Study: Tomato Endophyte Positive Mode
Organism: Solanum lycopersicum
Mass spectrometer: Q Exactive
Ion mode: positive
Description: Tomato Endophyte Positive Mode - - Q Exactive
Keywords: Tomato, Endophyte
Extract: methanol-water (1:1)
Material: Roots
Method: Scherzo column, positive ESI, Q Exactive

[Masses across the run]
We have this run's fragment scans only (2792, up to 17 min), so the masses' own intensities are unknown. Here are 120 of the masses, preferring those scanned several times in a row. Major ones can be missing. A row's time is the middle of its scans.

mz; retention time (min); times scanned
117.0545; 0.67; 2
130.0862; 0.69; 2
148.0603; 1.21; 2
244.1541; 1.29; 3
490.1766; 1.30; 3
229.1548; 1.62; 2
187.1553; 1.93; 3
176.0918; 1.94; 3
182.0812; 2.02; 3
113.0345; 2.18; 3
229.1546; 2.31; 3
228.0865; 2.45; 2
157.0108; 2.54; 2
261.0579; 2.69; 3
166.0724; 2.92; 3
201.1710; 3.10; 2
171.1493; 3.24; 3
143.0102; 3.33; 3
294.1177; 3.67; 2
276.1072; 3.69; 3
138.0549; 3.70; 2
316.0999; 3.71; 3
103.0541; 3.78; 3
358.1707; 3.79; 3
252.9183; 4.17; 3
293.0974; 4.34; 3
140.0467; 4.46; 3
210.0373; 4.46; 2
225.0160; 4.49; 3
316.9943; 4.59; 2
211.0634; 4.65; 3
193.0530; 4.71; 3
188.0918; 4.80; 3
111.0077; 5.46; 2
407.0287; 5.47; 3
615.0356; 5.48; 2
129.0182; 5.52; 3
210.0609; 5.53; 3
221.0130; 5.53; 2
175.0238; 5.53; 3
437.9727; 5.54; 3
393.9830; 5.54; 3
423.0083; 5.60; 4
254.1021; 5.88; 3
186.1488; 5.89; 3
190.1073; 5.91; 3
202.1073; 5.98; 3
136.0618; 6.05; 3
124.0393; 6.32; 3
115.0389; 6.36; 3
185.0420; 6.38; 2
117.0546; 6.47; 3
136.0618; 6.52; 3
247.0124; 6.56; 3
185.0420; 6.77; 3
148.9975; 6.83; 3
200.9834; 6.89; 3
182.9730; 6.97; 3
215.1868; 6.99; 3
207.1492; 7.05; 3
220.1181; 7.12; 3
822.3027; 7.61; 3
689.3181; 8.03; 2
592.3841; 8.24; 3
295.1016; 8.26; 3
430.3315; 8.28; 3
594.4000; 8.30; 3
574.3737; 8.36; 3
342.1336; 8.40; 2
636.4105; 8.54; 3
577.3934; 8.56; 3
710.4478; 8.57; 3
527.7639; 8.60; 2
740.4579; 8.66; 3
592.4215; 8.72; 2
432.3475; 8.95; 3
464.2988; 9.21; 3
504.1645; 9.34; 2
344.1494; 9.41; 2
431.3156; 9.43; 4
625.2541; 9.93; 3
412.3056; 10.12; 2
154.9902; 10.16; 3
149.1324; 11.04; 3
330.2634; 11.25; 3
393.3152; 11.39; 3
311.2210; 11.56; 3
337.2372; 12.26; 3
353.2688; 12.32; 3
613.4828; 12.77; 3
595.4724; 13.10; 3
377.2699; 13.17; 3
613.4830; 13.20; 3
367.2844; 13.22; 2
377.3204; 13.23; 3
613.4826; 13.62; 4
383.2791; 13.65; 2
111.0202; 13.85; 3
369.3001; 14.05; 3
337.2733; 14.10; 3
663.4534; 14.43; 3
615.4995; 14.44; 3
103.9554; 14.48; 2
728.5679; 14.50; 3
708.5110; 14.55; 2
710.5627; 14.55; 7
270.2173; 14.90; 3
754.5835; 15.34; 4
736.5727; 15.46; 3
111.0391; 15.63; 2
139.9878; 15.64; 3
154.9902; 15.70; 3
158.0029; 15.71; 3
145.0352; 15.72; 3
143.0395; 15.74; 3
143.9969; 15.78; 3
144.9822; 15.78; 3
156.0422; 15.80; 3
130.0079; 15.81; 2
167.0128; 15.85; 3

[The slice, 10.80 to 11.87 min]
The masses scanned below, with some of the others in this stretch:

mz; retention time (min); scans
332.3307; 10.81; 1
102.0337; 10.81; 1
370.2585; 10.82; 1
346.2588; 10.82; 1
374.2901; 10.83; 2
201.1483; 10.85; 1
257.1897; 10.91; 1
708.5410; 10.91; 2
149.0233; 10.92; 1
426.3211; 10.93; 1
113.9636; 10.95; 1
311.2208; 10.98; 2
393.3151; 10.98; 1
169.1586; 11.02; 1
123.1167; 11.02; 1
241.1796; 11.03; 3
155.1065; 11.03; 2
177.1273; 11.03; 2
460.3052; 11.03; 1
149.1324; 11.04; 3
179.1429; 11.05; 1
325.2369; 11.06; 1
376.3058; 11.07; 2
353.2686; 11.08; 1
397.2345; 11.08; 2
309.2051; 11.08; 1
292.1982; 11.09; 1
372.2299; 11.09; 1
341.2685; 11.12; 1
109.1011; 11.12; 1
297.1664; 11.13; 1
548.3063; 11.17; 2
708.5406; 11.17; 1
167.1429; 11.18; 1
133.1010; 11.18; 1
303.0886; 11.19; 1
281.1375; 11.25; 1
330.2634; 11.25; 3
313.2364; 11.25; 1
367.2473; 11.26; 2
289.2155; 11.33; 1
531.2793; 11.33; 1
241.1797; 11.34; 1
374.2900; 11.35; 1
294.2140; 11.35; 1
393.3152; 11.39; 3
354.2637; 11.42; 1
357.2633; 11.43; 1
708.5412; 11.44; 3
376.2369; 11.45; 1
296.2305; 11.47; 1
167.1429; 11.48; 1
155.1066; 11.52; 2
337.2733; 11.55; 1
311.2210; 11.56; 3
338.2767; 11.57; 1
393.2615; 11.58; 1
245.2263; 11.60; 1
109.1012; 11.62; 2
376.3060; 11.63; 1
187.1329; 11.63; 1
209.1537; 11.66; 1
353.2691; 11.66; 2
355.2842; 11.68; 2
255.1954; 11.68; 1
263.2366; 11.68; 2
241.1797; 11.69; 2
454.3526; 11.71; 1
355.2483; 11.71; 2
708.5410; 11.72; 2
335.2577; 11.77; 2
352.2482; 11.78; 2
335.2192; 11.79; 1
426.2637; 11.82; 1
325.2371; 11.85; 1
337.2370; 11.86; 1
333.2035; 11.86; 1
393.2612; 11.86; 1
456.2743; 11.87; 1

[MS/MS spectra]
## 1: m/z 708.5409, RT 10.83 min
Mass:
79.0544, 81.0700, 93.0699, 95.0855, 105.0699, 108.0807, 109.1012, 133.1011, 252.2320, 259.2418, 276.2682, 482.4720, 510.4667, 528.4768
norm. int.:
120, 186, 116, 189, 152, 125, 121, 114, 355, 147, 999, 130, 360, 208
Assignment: Tentatively the lipid HexCer 35:4;O2 (C41H73NO8, [M+H]+). Estimated probability 0.54.
Peak assignments:
m/z 528.4768 C35H62NO2+ (C6H12O6 lost)
m/z 510.4667 C35H60NO+ (C6H14O7 lost)
m/z 482.4720 C34H60N+
m/z 276.2682 C19H34N+
m/z 259.2418 C19H31+
m/z 252.2320 C16H30NO+
m/z 133.1011 C10H13+
m/z 109.1012 C8H13+
m/z 108.0807 C7H10N+
m/z 105.0699 C8H9+
m/z 95.0855 C7H11+
m/z 93.0699 C7H9+
m/z 81.0700 C6H9+
m/z 79.0544 C6H7+

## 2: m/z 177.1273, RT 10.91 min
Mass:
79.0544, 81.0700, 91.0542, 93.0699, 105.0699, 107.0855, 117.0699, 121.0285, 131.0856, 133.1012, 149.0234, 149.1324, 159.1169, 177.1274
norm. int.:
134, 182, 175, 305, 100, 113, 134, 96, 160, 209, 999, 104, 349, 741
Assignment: The ion is C12H17O+. Estimated probability 1.00.
Peak assignments:
m/z 177.1274 C12H17O+ (precursor)
m/z 159.1169 C12H15+ (H2O lost)
m/z 149.1324 C11H17+ (CO lost)
m/z 133.1012 C10H13+ (C2H4O lost)
m/z 131.0856 C10H11+ (C2H6O lost)
m/z 117.0699 C9H9+ (C3H8O lost)
m/z 107.0855 C8H11+ (C4H6O lost)
m/z 105.0699 C8H9+ (C4H8O lost)
m/z 93.0699 C7H9+ (C5H8O lost)
m/z 91.0542 C7H7+ (C5H10O lost)
m/z 81.0700 C6H9+ (C6H8O lost)
m/z 79.0544 C6H7+ (C6H10O lost)

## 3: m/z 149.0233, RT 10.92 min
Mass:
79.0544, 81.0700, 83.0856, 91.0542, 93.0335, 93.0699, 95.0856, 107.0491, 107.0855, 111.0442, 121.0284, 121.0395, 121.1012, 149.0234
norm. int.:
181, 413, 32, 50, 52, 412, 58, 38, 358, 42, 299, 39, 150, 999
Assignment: The ion is C8H5O3+.

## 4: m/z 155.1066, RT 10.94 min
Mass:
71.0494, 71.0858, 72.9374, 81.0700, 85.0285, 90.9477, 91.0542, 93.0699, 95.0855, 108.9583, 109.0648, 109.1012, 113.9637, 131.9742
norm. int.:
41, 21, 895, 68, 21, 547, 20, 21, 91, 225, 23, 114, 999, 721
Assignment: Ion C9H15O2+, likely [M+H]+ of C9H14O2; structure open. Much of the strong signal is not assigned to this ion.

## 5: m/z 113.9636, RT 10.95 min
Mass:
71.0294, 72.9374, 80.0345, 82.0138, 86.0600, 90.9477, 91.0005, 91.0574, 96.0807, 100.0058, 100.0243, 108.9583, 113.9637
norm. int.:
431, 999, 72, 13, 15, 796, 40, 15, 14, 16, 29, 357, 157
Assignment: Probably not a sample metabolite as such: iron adduct ion, FeC2H4NO+. Estimated probability 0.97.

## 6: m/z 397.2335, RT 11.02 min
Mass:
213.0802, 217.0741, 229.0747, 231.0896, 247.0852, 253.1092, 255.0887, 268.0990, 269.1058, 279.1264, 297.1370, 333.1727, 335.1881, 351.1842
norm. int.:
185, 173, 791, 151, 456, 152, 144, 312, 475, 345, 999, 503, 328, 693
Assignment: Probably not a sample metabolite as such: calcium adduct ion, CaC16H39NO7+. Estimated probability 0.58.

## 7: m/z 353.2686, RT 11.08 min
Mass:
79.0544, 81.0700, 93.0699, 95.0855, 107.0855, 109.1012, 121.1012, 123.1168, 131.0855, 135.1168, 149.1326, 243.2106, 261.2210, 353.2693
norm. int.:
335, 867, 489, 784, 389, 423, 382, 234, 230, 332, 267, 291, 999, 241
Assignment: Tentatively the lipid MG 18:3 (C21H36O4, [M+H]+). Estimated probability 0.57.
Peak assignments:
m/z 353.2693 C21H37O4+ (precursor)
m/z 261.2210 C18H29O+ (C3H8O3 lost)
m/z 243.2106 C18H27+
m/z 149.1326 C11H17+
m/z 135.1168 C10H15+
m/z 131.0855 C10H11+
m/z 123.1168 C9H15+
m/z 121.1012 C9H13+
m/z 109.1012 C8H13+
m/z 107.0855 C8H11+
m/z 95.0855 C7H11+
m/z 93.0699 C7H9+
m/z 81.0700 C6H9+
m/z 79.0544 C6H7+

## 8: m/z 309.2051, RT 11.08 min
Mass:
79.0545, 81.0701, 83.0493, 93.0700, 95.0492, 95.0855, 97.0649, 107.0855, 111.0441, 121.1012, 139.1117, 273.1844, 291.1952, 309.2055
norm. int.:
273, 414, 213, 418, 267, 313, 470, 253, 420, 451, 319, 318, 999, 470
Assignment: Tentatively the lipid FA 18:4;O2 (C18H28O4, [M+H]+). Estimated probability 0.55.
Peak assignments:
m/z 309.2055 C18H29O4+ (precursor)
m/z 291.1952 C18H27O3+ (H2O lost)
m/z 273.1844 C18H25O2+ (2 H2O lost)
m/z 139.1117 C9H15O+ (C9H14O3 lost)
m/z 121.1012 C9H13+ (C9H16O4 lost)
m/z 111.0441 C6H7O2+ (C12H22O2 lost)
m/z 107.0855 C8H11+
m/z 97.0649 C6H9O+
m/z 95.0855 C7H11+
m/z 95.0492 C6H7O+
m/z 93.0700 C7H9+
m/z 83.0493 C5H7O+
m/z 81.0701 C6H9+
m/z 79.0545 C6H7+

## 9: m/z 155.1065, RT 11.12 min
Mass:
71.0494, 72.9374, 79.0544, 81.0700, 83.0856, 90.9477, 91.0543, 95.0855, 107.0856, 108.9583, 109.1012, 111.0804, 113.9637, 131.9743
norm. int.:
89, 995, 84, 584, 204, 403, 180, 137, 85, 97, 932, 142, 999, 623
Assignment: Ion C9H15O2+, likely [M+H]+ of C9H14O2; structure open. Much of the strong signal is not assigned to this ion.

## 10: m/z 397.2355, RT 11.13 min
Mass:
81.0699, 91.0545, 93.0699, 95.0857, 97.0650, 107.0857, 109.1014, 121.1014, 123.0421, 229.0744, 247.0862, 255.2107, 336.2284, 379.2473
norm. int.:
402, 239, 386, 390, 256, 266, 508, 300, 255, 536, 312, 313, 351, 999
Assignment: By mass alone: 121.1014 C9H13+, 109.1014 C8H13+, 107.0857 C8H11+, 97.0650 C6H9O+, 95.0857 C7H11+, 93.0699 C7H9+, 91.0545 C7H7+, 81.0699 C6H9+. Possible markers: 91.0545 (benzyl or tropylium).

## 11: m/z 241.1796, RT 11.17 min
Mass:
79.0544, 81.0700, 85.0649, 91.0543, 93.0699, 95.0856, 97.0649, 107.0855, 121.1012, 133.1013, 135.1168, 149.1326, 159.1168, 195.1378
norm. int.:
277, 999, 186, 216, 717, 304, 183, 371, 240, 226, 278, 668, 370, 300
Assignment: Tentatively the lipid FA 12:2;O ethyl ester (C14H24O3, [M+H]+). Estimated probability 0.58.
Peak assignments:
m/z 195.1378 C12H19O2+ (C2H6O lost)
m/z 159.1168 C12H15+
m/z 149.1326 C11H17+ (C3H8O3 lost)
m/z 135.1168 C10H15+ (C4H10O3 lost)
m/z 121.1012 C9H13+ (C5H12O3 lost)
m/z 107.0855 C8H11+ (C6H14O3 lost)
m/z 97.0649 C6H9O+ (C8H16O2 lost)
m/z 95.0856 C7H11+ (C7H14O3 lost)
m/z 93.0699 C7H9+ (C7H16O3 lost)
m/z 91.0543 C7H7+
m/z 85.0649 C5H9O+ (C9H16O2 lost)
m/z 81.0700 C6H9+ (C8H16O3 lost)
m/z 79.0544 C6H7+ (C8H18O3 lost)

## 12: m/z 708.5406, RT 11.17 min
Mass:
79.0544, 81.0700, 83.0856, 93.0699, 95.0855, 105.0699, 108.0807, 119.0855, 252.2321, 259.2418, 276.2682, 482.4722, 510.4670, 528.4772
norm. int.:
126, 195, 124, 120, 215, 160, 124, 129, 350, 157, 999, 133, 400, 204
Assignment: Tentatively the lipid HexCer 35:4;O2 (C41H73NO8, [M+H]+). Estimated probability 0.54.
Peak assignments:
m/z 528.4772 C35H62NO2+ (C6H12O6 lost)
m/z 510.4670 C35H60NO+ (C6H14O7 lost)
m/z 482.4722 C34H60N+
m/z 276.2682 C19H34N+
m/z 259.2418 C19H31+
m/z 252.2321 C16H30NO+
m/z 119.0855 C9H11+
m/z 108.0807 C7H10N+
m/z 105.0699 C8H9+
m/z 95.0855 C7H11+
m/z 93.0699 C7H9+
m/z 83.0856 C6H11+
m/z 81.0700 C6H9+
m/z 79.0544 C6H7+

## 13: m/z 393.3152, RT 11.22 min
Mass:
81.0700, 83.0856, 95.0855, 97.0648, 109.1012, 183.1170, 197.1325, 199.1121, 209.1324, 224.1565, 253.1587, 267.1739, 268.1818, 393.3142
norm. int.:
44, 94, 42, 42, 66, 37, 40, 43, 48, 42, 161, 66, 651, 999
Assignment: Tentatively Ergosta-4,6,8(14),22-tetraen-3-one, CC(C)C(C)C=CC(C)C1CCC2=C3C=CC4=CC(=O)CCC4(C)C3CCC21C (C28H40O, [M+H]+). Estimated probability 0.64.
Chance of each structure for C28H40O [M+H]+:
Ergosta-4,6,8(14),22-tetraen-3-one, CC(C)C(C)C=CC(C)C1CCC2=C3C=CC4=CC(=O)CCC4(C)C3CCC21C, p=64%
other, p=36%
Peak assignments:
m/z 393.3142 C28H41O+ (precursor)
m/z 268.1818 C19H24O+•
m/z 267.1739 C19H23O+ (C9H18 lost)
m/z 253.1587 C18H21O+ (C10H20 lost)
m/z 209.1324 C16H17+ (C12H24O lost)
m/z 199.1121 C14H15O+ (C14H26 lost)
m/z 197.1325 C15H17+ (C13H24O lost)
m/z 183.1170 C14H15+
m/z 109.1012 C8H13+
m/z 97.0648 C6H9O+
m/z 95.0855 C7H11+
m/z 83.0856 C6H11+
m/z 81.0700 C6H9+

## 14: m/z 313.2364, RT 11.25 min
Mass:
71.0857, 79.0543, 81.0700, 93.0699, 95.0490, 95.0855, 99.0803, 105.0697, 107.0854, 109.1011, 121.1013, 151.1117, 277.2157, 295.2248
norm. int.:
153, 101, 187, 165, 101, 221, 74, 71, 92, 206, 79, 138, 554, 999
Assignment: Ion C18H33O4+, likely [M+H]+ of C18H32O4; structure open. Estimated probability 0.79.
Peak assignments:
m/z 277.2157 C18H29O2+ (2 H2O lost)
m/z 151.1117 C10H15O+ (C8H18O3 lost)
m/z 121.1013 C9H13+ (C9H20O4 lost)
m/z 109.1011 C8H13+
m/z 107.0854 C8H11+
m/z 105.0697 C8H9+
m/z 99.0803 C6H11O+
m/z 95.0855 C7H11+
m/z 95.0490 C6H7O+
m/z 93.0699 C7H9+
m/z 81.0700 C6H9+
m/z 79.0543 C6H7+
m/z 71.0857 C5H11+

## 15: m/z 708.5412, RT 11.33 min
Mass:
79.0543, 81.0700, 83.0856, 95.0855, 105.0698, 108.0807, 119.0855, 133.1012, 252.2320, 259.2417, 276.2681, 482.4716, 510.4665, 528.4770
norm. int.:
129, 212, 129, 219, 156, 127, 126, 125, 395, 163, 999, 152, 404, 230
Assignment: Tentatively the lipid HexCer 35:4;O2 (C41H73NO8, [M+H]+). Estimated probability 0.54.
Peak assignments:
m/z 528.4770 C35H62NO2+ (C6H12O6 lost)
m/z 510.4665 C35H60NO+ (C6H14O7 lost)
m/z 482.4716 C34H60N+
m/z 276.2681 C19H34N+
m/z 259.2417 C19H31+
m/z 252.2320 C16H30NO+
m/z 133.1012 C10H13+
m/z 119.0855 C9H11+
m/z 108.0807 C7H10N+
m/z 105.0698 C8H9+
m/z 95.0855 C7H11+
m/z 83.0856 C6H11+
m/z 81.0700 C6H9+
m/z 79.0543 C6H7+

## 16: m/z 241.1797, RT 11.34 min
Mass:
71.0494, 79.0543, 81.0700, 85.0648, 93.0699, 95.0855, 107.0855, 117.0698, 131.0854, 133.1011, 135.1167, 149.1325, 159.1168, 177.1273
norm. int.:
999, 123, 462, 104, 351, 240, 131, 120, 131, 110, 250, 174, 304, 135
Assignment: Ion C14H25O3+, likely [M+H]+ of C14H24O3; structure open. Estimated probability 0.87.
Chance of each structure for C14H24O3 [M+H]+:
methyl 12-methoxydodeca-9,11-dienoate, COC=CC=CCCCCCCCC(=O)OC, p=21%
other, p=79%
Peak assignments:
m/z 177.1273 C12H17O+
m/z 159.1168 C12H15+
m/z 149.1325 C11H17+ (C3H8O3 lost)
m/z 135.1167 C10H15+ (C4H10O3 lost)
m/z 131.0854 C10H11+
m/z 117.0698 C9H9+
m/z 107.0855 C8H11+ (C6H14O3 lost)
m/z 95.0855 C7H11+ (C7H14O3 lost)
m/z 93.0699 C7H9+ (C7H16O3 lost)
m/z 85.0648 C5H9O+ (C9H16O2 lost)
m/z 81.0700 C6H9+ (C8H16O3 lost)
m/z 79.0543 C6H7+ (C8H18O3 lost)
m/z 71.0494 C4H7O+ (C10H18O2 lost)

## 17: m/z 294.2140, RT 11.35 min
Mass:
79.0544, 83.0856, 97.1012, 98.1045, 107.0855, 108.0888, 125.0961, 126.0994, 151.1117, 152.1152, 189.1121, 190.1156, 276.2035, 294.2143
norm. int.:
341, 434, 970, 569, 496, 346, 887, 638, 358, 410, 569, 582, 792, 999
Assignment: The ion is C18H29O3+. The selected precursor is its M+1 isotope peak.

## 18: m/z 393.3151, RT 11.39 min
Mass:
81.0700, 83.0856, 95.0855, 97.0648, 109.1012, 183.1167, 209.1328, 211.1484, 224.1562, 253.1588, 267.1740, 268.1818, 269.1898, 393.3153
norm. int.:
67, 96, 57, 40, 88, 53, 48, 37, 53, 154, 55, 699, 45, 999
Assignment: Tentatively Ergosta-4,6,8(14),22-tetraen-3-one, CC(C)C(C)C=CC(C)C1CCC2=C3C=CC4=CC(=O)CCC4(C)C3CCC21C (C28H40O, [M+H]+). Estimated probability 0.64.
Chance of each structure for C28H40O [M+H]+:
Ergosta-4,6,8(14),22-tetraen-3-one, CC(C)C(C)C=CC(C)C1CCC2=C3C=CC4=CC(=O)CCC4(C)C3CCC21C, p=64%
other, p=36%
Peak assignments:
m/z 393.3153 C28H41O+ (precursor)
m/z 269.1898 C19H25O+ (C9H16 lost)
m/z 268.1818 C19H24O+•
m/z 267.1740 C19H23O+ (C9H18 lost)
m/z 253.1588 C18H21O+ (C10H20 lost)
m/z 211.1484 C16H19+ (C12H22O lost)
m/z 209.1328 C16H17+ (C12H24O lost)
m/z 183.1167 C14H15+
m/z 109.1012 C8H13+
m/z 97.0648 C6H9O+
m/z 95.0855 C7H11+
m/z 83.0856 C6H11+
m/z 81.0700 C6H9+

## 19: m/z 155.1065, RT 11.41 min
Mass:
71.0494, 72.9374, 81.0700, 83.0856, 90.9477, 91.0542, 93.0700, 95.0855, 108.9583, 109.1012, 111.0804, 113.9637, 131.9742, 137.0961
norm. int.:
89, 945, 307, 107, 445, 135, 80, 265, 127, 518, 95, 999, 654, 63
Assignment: Ion C9H15O2+, likely [M+H]+ of C9H14O2; structure open. Much of the strong signal is not assigned to this ion.

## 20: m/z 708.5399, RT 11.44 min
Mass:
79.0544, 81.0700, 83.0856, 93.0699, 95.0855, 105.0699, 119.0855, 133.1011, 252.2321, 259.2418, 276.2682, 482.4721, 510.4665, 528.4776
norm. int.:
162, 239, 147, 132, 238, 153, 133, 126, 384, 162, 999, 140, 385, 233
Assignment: Tentatively the lipid HexCer 35:4;O2 (C41H73NO8, [M+H]+). Estimated probability 0.54.
Peak assignments:
m/z 528.4776 C35H62NO2+ (C6H12O6 lost)
m/z 510.4665 C35H60NO+ (C6H14O7 lost)
m/z 482.4721 C34H60N+
m/z 276.2682 C19H34N+
m/z 259.2418 C19H31+
m/z 252.2321 C16H30NO+
m/z 133.1011 C10H13+
m/z 119.0855 C9H11+
m/z 105.0699 C8H9+
m/z 95.0855 C7H11+
m/z 93.0699 C7H9+
m/z 83.0856 C6H11+
m/z 81.0700 C6H9+
m/z 79.0544 C6H7+

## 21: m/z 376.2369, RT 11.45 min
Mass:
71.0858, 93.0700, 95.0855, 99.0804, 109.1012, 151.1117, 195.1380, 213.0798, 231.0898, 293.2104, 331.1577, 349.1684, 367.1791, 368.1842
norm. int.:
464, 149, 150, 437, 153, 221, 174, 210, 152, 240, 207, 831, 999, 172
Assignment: By mass alone: 151.1117 C10H15O+, 109.1012 C8H13+, 99.0804 C6H11O+, 95.0855 C7H11+, 93.0700 C7H9+, 71.0858 C5H11+.

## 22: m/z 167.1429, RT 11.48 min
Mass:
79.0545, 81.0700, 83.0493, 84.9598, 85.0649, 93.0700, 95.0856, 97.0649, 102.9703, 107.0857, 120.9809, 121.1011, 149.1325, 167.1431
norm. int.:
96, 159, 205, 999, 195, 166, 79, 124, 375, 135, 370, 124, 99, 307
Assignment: The ion is C11H19O+. Much of the strong signal is not assigned to this ion.

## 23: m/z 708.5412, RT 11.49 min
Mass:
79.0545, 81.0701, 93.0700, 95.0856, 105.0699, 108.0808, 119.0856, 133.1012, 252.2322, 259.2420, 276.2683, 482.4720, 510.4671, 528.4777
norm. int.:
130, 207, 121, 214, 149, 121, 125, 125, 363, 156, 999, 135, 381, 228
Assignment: Tentatively the lipid HexCer 35:4;O2 (C41H73NO8, [M+H]+). Estimated probability 0.54.
Peak assignments:
m/z 528.4777 C35H62NO2+ (C6H12O6 lost)
m/z 510.4671 C35H60NO+ (C6H14O7 lost)
m/z 482.4720 C34H60N+
m/z 276.2683 C19H34N+
m/z 259.2420 C19H31+
m/z 252.2322 C16H30NO+
m/z 133.1012 C10H13+
m/z 119.0856 C9H11+
m/z 108.0808 C7H10N+
m/z 105.0699 C8H9+
m/z 95.0856 C7H11+
m/z 93.0700 C7H9+
m/z 81.0701 C6H9+
m/z 79.0545 C6H7+

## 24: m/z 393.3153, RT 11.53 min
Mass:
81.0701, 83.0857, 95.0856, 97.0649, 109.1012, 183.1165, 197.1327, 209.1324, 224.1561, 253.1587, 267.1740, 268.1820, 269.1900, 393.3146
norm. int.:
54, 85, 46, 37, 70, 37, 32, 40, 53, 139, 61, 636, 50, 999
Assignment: Tentatively Ergosta-4,6,8(14),22-tetraen-3-one, CC(C)C(C)C=CC(C)C1CCC2=C3C=CC4=CC(=O)CCC4(C)C3CCC21C (C28H40O, [M+H]+). Estimated probability 0.64.
Chance of each structure for C28H40O [M+H]+:
Ergosta-4,6,8(14),22-tetraen-3-one, CC(C)C(C)C=CC(C)C1CCC2=C3C=CC4=CC(=O)CCC4(C)C3CCC21C, p=64%
other, p=36%
Peak assignments:
m/z 393.3146 C28H41O+ (precursor)
m/z 269.1900 C19H25O+ (C9H16 lost)
m/z 268.1820 C19H24O+•
m/z 267.1740 C19H23O+ (C9H18 lost)
m/z 253.1587 C18H21O+ (C10H20 lost)
m/z 209.1324 C16H17+ (C12H24O lost)
m/z 197.1327 C15H17+ (C13H24O lost)
m/z 183.1165 C14H15+
m/z 109.1012 C8H13+
m/z 97.0649 C6H9O+
m/z 95.0856 C7H11+
m/z 83.0857 C6H11+
m/z 81.0701 C6H9+

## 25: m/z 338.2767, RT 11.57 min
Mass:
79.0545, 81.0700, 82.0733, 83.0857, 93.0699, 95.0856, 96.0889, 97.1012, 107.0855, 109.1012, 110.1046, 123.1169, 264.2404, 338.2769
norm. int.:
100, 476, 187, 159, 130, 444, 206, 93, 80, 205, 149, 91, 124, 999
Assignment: The ion is C21H37O3+. The selected precursor is its M+1 isotope peak. Estimated probability 0.94.

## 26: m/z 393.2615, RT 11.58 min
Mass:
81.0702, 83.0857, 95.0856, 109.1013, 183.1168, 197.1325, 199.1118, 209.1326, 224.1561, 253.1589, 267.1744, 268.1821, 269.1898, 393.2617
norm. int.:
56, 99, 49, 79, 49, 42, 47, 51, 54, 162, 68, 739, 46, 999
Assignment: By mass alone: 109.1013 C8H13+, 95.0856 C7H11+, 83.0857 C6H11+, 81.0702 C6H9+.

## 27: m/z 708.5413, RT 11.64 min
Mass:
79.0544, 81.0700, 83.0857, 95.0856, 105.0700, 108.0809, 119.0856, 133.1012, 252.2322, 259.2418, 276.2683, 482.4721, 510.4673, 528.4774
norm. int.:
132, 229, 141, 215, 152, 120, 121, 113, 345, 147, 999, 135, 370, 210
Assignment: Tentatively the lipid HexCer 35:4;O2 (C41H73NO8, [M+H]+). Estimated probability 0.54.
Peak assignments:
m/z 528.4774 C35H62NO2+ (C6H12O6 lost)
m/z 510.4673 C35H60NO+ (C6H14O7 lost)
m/z 482.4721 C34H60N+
m/z 276.2683 C19H34N+
m/z 259.2418 C19H31+
m/z 252.2322 C16H30NO+
m/z 133.1012 C10H13+
m/z 119.0856 C9H11+
m/z 108.0809 C7H10N+
m/z 105.0700 C8H9+
m/z 95.0856 C7H11+
m/z 83.0857 C6H11+
m/z 81.0700 C6H9+
m/z 79.0544 C6H7+

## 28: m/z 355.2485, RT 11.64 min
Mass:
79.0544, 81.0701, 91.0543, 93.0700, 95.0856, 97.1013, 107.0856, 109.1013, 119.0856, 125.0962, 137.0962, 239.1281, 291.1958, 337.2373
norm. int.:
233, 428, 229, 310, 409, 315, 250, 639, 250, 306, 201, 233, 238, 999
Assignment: Tentatively the lipid FA 18:3;O3 ethyl ester (C20H34O5, [M+H]+). Estimated probability 0.59.
Peak assignments:
m/z 337.2373 C20H33O4+ (H2O lost)
m/z 291.1958 C18H27O3+
m/z 239.1281 C13H19O4+ (C7H16O lost)
m/z 137.0962 C9H13O+
m/z 125.0962 C8H13O+
m/z 119.0856 C9H11+
m/z 109.1013 C8H13+
m/z 107.0856 C8H11+
m/z 97.1013 C7H13+
m/z 95.0856 C7H11+
m/z 93.0700 C7H9+
m/z 91.0543 C7H7+
m/z 81.0701 C6H9+
m/z 79.0544 C6H7+

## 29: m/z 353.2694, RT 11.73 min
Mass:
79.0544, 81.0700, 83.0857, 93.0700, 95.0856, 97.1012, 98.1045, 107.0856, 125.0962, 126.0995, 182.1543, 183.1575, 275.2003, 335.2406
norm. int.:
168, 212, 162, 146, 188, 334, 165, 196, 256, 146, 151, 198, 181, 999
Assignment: Best ion formula, uncertain: C21H37O4+. Estimated probability 0.55.
Peak assignments:
m/z 275.2003 C18H27O2+
m/z 125.0962 C8H13O+
m/z 107.0856 C8H11+
m/z 97.1012 C7H13+
m/z 95.0856 C7H11+
m/z 93.0700 C7H9+
m/z 83.0857 C6H11+
m/z 81.0700 C6H9+
m/z 79.0544 C6H7+

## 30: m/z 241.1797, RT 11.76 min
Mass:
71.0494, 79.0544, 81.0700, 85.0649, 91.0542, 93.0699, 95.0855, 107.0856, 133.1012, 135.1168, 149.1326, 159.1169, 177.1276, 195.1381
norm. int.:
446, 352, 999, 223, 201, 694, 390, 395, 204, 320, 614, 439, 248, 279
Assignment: Tentatively the lipid FA 12:2;O ethyl ester (C14H24O3, [M+H]+). Estimated probability 0.58.
Peak assignments:
m/z 195.1381 C12H19O2+ (C2H6O lost)
m/z 177.1276 C12H17O+
m/z 159.1169 C12H15+
m/z 149.1326 C11H17+ (C3H8O3 lost)
m/z 135.1168 C10H15+ (C4H10O3 lost)
m/z 107.0856 C8H11+ (C6H14O3 lost)
m/z 95.0855 C7H11+ (C7H14O3 lost)
m/z 93.0699 C7H9+ (C7H16O3 lost)
m/z 91.0542 C7H7+
m/z 85.0649 C5H9O+ (C9H16O2 lost)
m/z 81.0700 C6H9+ (C8H16O3 lost)
m/z 79.0544 C6H7+ (C8H18O3 lost)
m/z 71.0494 C4H7O+ (C10H18O2 lost)

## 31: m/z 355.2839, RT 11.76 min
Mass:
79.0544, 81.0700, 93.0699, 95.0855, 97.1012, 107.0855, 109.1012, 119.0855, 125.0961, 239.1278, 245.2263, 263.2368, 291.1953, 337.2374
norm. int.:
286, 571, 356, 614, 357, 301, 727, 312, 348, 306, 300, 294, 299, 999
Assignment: The ion is C21H39O4+. Estimated probability 0.99.
Peak assignments:
m/z 263.2368 C18H31O+ (C3H8O3 lost)
m/z 245.2263 C18H29+
m/z 125.0961 C8H13O+
m/z 119.0855 C9H11+
m/z 109.1012 C8H13+
m/z 107.0855 C8H11+
m/z 97.1012 C7H13+
m/z 95.0855 C7H11+
m/z 93.0699 C7H9+
m/z 81.0700 C6H9+
m/z 79.0544 C6H7+

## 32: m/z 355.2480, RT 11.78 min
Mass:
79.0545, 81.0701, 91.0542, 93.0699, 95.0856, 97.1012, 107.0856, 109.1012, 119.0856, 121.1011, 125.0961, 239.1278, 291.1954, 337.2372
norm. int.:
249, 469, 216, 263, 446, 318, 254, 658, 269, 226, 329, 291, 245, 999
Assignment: Tentatively the lipid FA 18:3;O3 ethyl ester (C20H34O5, [M+H]+). Estimated probability 0.58.
Peak assignments:
m/z 337.2372 C20H33O4+ (H2O lost)
m/z 291.1954 C18H27O3+
m/z 239.1278 C13H19O4+ (C7H16O lost)
m/z 125.0961 C8H13O+
m/z 121.1011 C9H13+
m/z 119.0856 C9H11+
m/z 109.1012 C8H13+
m/z 107.0856 C8H11+
m/z 97.1012 C7H13+
m/z 95.0856 C7H11+
m/z 93.0699 C7H9+
m/z 91.0542 C7H7+
m/z 81.0701 C6H9+
m/z 79.0545 C6H7+

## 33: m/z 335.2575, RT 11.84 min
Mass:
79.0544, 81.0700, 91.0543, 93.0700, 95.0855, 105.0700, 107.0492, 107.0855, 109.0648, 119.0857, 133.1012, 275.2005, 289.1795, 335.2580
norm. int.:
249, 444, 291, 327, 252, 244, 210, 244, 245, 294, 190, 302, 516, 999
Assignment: The ion is C21H35O3+. Estimated probability 0.99.
Peak assignments:
m/z 335.2580 C21H35O3+ (precursor)
m/z 275.2005 C18H27O2+ (C3H8O lost)
m/z 133.1012 C10H13+
m/z 119.0857 C9H11+
m/z 109.0648 C7H9O+
m/z 107.0855 C8H11+
m/z 107.0492 C7H7O+
m/z 105.0700 C8H9+
m/z 95.0855 C7H11+
m/z 93.0700 C7H9+
m/z 91.0543 C7H7+
m/z 81.0700 C6H9+
m/z 79.0544 C6H7+

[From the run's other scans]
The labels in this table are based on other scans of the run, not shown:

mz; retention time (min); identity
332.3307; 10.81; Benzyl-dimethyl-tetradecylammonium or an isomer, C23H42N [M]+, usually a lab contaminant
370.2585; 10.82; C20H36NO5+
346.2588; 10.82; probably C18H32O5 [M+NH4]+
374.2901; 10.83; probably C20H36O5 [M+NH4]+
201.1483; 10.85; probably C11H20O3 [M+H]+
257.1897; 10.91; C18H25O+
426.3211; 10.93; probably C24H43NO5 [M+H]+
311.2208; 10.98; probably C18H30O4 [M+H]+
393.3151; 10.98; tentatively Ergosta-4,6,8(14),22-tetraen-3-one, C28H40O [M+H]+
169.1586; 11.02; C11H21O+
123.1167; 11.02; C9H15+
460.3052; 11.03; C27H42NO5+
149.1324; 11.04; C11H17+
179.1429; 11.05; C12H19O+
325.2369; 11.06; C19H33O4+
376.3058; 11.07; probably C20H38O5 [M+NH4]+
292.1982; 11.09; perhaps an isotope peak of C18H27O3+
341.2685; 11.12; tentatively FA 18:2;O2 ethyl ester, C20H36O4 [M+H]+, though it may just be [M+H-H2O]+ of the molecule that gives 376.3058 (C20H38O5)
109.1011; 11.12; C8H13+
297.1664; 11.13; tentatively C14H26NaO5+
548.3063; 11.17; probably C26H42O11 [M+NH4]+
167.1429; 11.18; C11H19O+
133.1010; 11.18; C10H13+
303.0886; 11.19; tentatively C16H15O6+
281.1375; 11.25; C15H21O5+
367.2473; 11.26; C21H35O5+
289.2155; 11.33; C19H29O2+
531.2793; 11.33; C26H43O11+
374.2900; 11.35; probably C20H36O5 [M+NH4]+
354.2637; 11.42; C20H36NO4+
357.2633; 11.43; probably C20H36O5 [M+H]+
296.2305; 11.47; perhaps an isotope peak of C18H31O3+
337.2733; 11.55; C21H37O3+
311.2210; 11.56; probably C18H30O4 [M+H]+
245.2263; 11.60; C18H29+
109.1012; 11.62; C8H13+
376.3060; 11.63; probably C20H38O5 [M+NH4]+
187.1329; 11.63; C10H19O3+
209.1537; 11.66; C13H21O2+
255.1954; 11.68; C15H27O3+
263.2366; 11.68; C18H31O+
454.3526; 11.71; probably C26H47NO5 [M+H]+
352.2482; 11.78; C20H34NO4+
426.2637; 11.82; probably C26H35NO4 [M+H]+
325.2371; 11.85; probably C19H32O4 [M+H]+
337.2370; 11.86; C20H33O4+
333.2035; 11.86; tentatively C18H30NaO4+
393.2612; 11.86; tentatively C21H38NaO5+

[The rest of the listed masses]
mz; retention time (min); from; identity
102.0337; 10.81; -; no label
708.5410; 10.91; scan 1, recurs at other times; tentatively HexCer 35:4;O2, C41H73NO8 [M+H]+ (perhaps background, or a peak's tail)
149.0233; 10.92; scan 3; probably C8H5O3+
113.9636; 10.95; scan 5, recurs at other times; probably an iron adduct ion (perhaps background, or a peak's tail)
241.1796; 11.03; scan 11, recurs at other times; tentatively FA 12:2;O ethyl ester, C14H24O3 [M+H]+ (perhaps background, or a peak's tail)
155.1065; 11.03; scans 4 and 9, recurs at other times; probably C9H14O2 [M+H]+ (the spectrum may be mixed) (perhaps background, or a peak's tail)
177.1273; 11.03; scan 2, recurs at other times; C12H17O+ (perhaps background, or a peak's tail)
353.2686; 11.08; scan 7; tentatively MG 18:3, C21H36O4 [M+H]+
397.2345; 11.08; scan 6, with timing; probably [M+K]+ of the molecule that gives 376.3058 (C20H38O5)
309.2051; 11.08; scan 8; tentatively FA 18:4;O2, C18H28O4 [M+H]+
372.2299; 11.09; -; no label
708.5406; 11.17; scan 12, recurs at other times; tentatively HexCer 35:4;O2, C41H73NO8 [M+H]+ (perhaps background, or a peak's tail)
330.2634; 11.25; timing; probably [M+NH4]+ of the molecule that gives 313.2364 (C18H32O4)
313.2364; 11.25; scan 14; probably C18H32O4 [M+H]+
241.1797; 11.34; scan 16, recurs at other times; probably C14H24O3 [M+H]+ (perhaps background, or a peak's tail)
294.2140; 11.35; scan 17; perhaps an isotope peak of C18H29O3+
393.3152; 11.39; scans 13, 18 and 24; tentatively Ergosta-4,6,8(14),22-tetraen-3-one, C28H40O [M+H]+
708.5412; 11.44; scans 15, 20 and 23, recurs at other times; tentatively HexCer 35:4;O2, C41H73NO8 [M+H]+ (perhaps background, or a peak's tail)
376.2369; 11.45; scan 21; no label
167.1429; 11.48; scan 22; probably C11H19O+ (the spectrum may be mixed)
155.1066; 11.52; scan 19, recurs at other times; probably C9H14O2 [M+H]+ (the spectrum may be mixed) (perhaps background, or a peak's tail)
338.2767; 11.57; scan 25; perhaps an isotope peak of C21H37O3+
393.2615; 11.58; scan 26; no label
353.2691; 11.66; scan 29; tentatively C21H37O4+
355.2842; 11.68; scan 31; C21H39O4+
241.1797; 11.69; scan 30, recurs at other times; tentatively FA 12:2;O ethyl ester, C14H24O3 [M+H]+ (perhaps background, or a peak's tail)
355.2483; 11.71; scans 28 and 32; tentatively FA 18:3;O3 ethyl ester, C20H34O5 [M+H]+
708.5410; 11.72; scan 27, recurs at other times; tentatively HexCer 35:4;O2, C41H73NO8 [M+H]+ (perhaps background, or a peak's tail)
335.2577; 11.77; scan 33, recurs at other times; C21H35O3+ (perhaps background, or a peak's tail)
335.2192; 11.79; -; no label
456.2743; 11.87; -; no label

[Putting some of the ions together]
- At 11.07 min, 2 masses probably come from one molecule, C20H38O5: 376.3058 [M+NH4]+ and 397.2345 [M+K]+.
- At 11.25 min, 2 masses probably come from one molecule, C18H32O4: 313.2364 [M+H]+ and 330.2634 [M+NH4]+.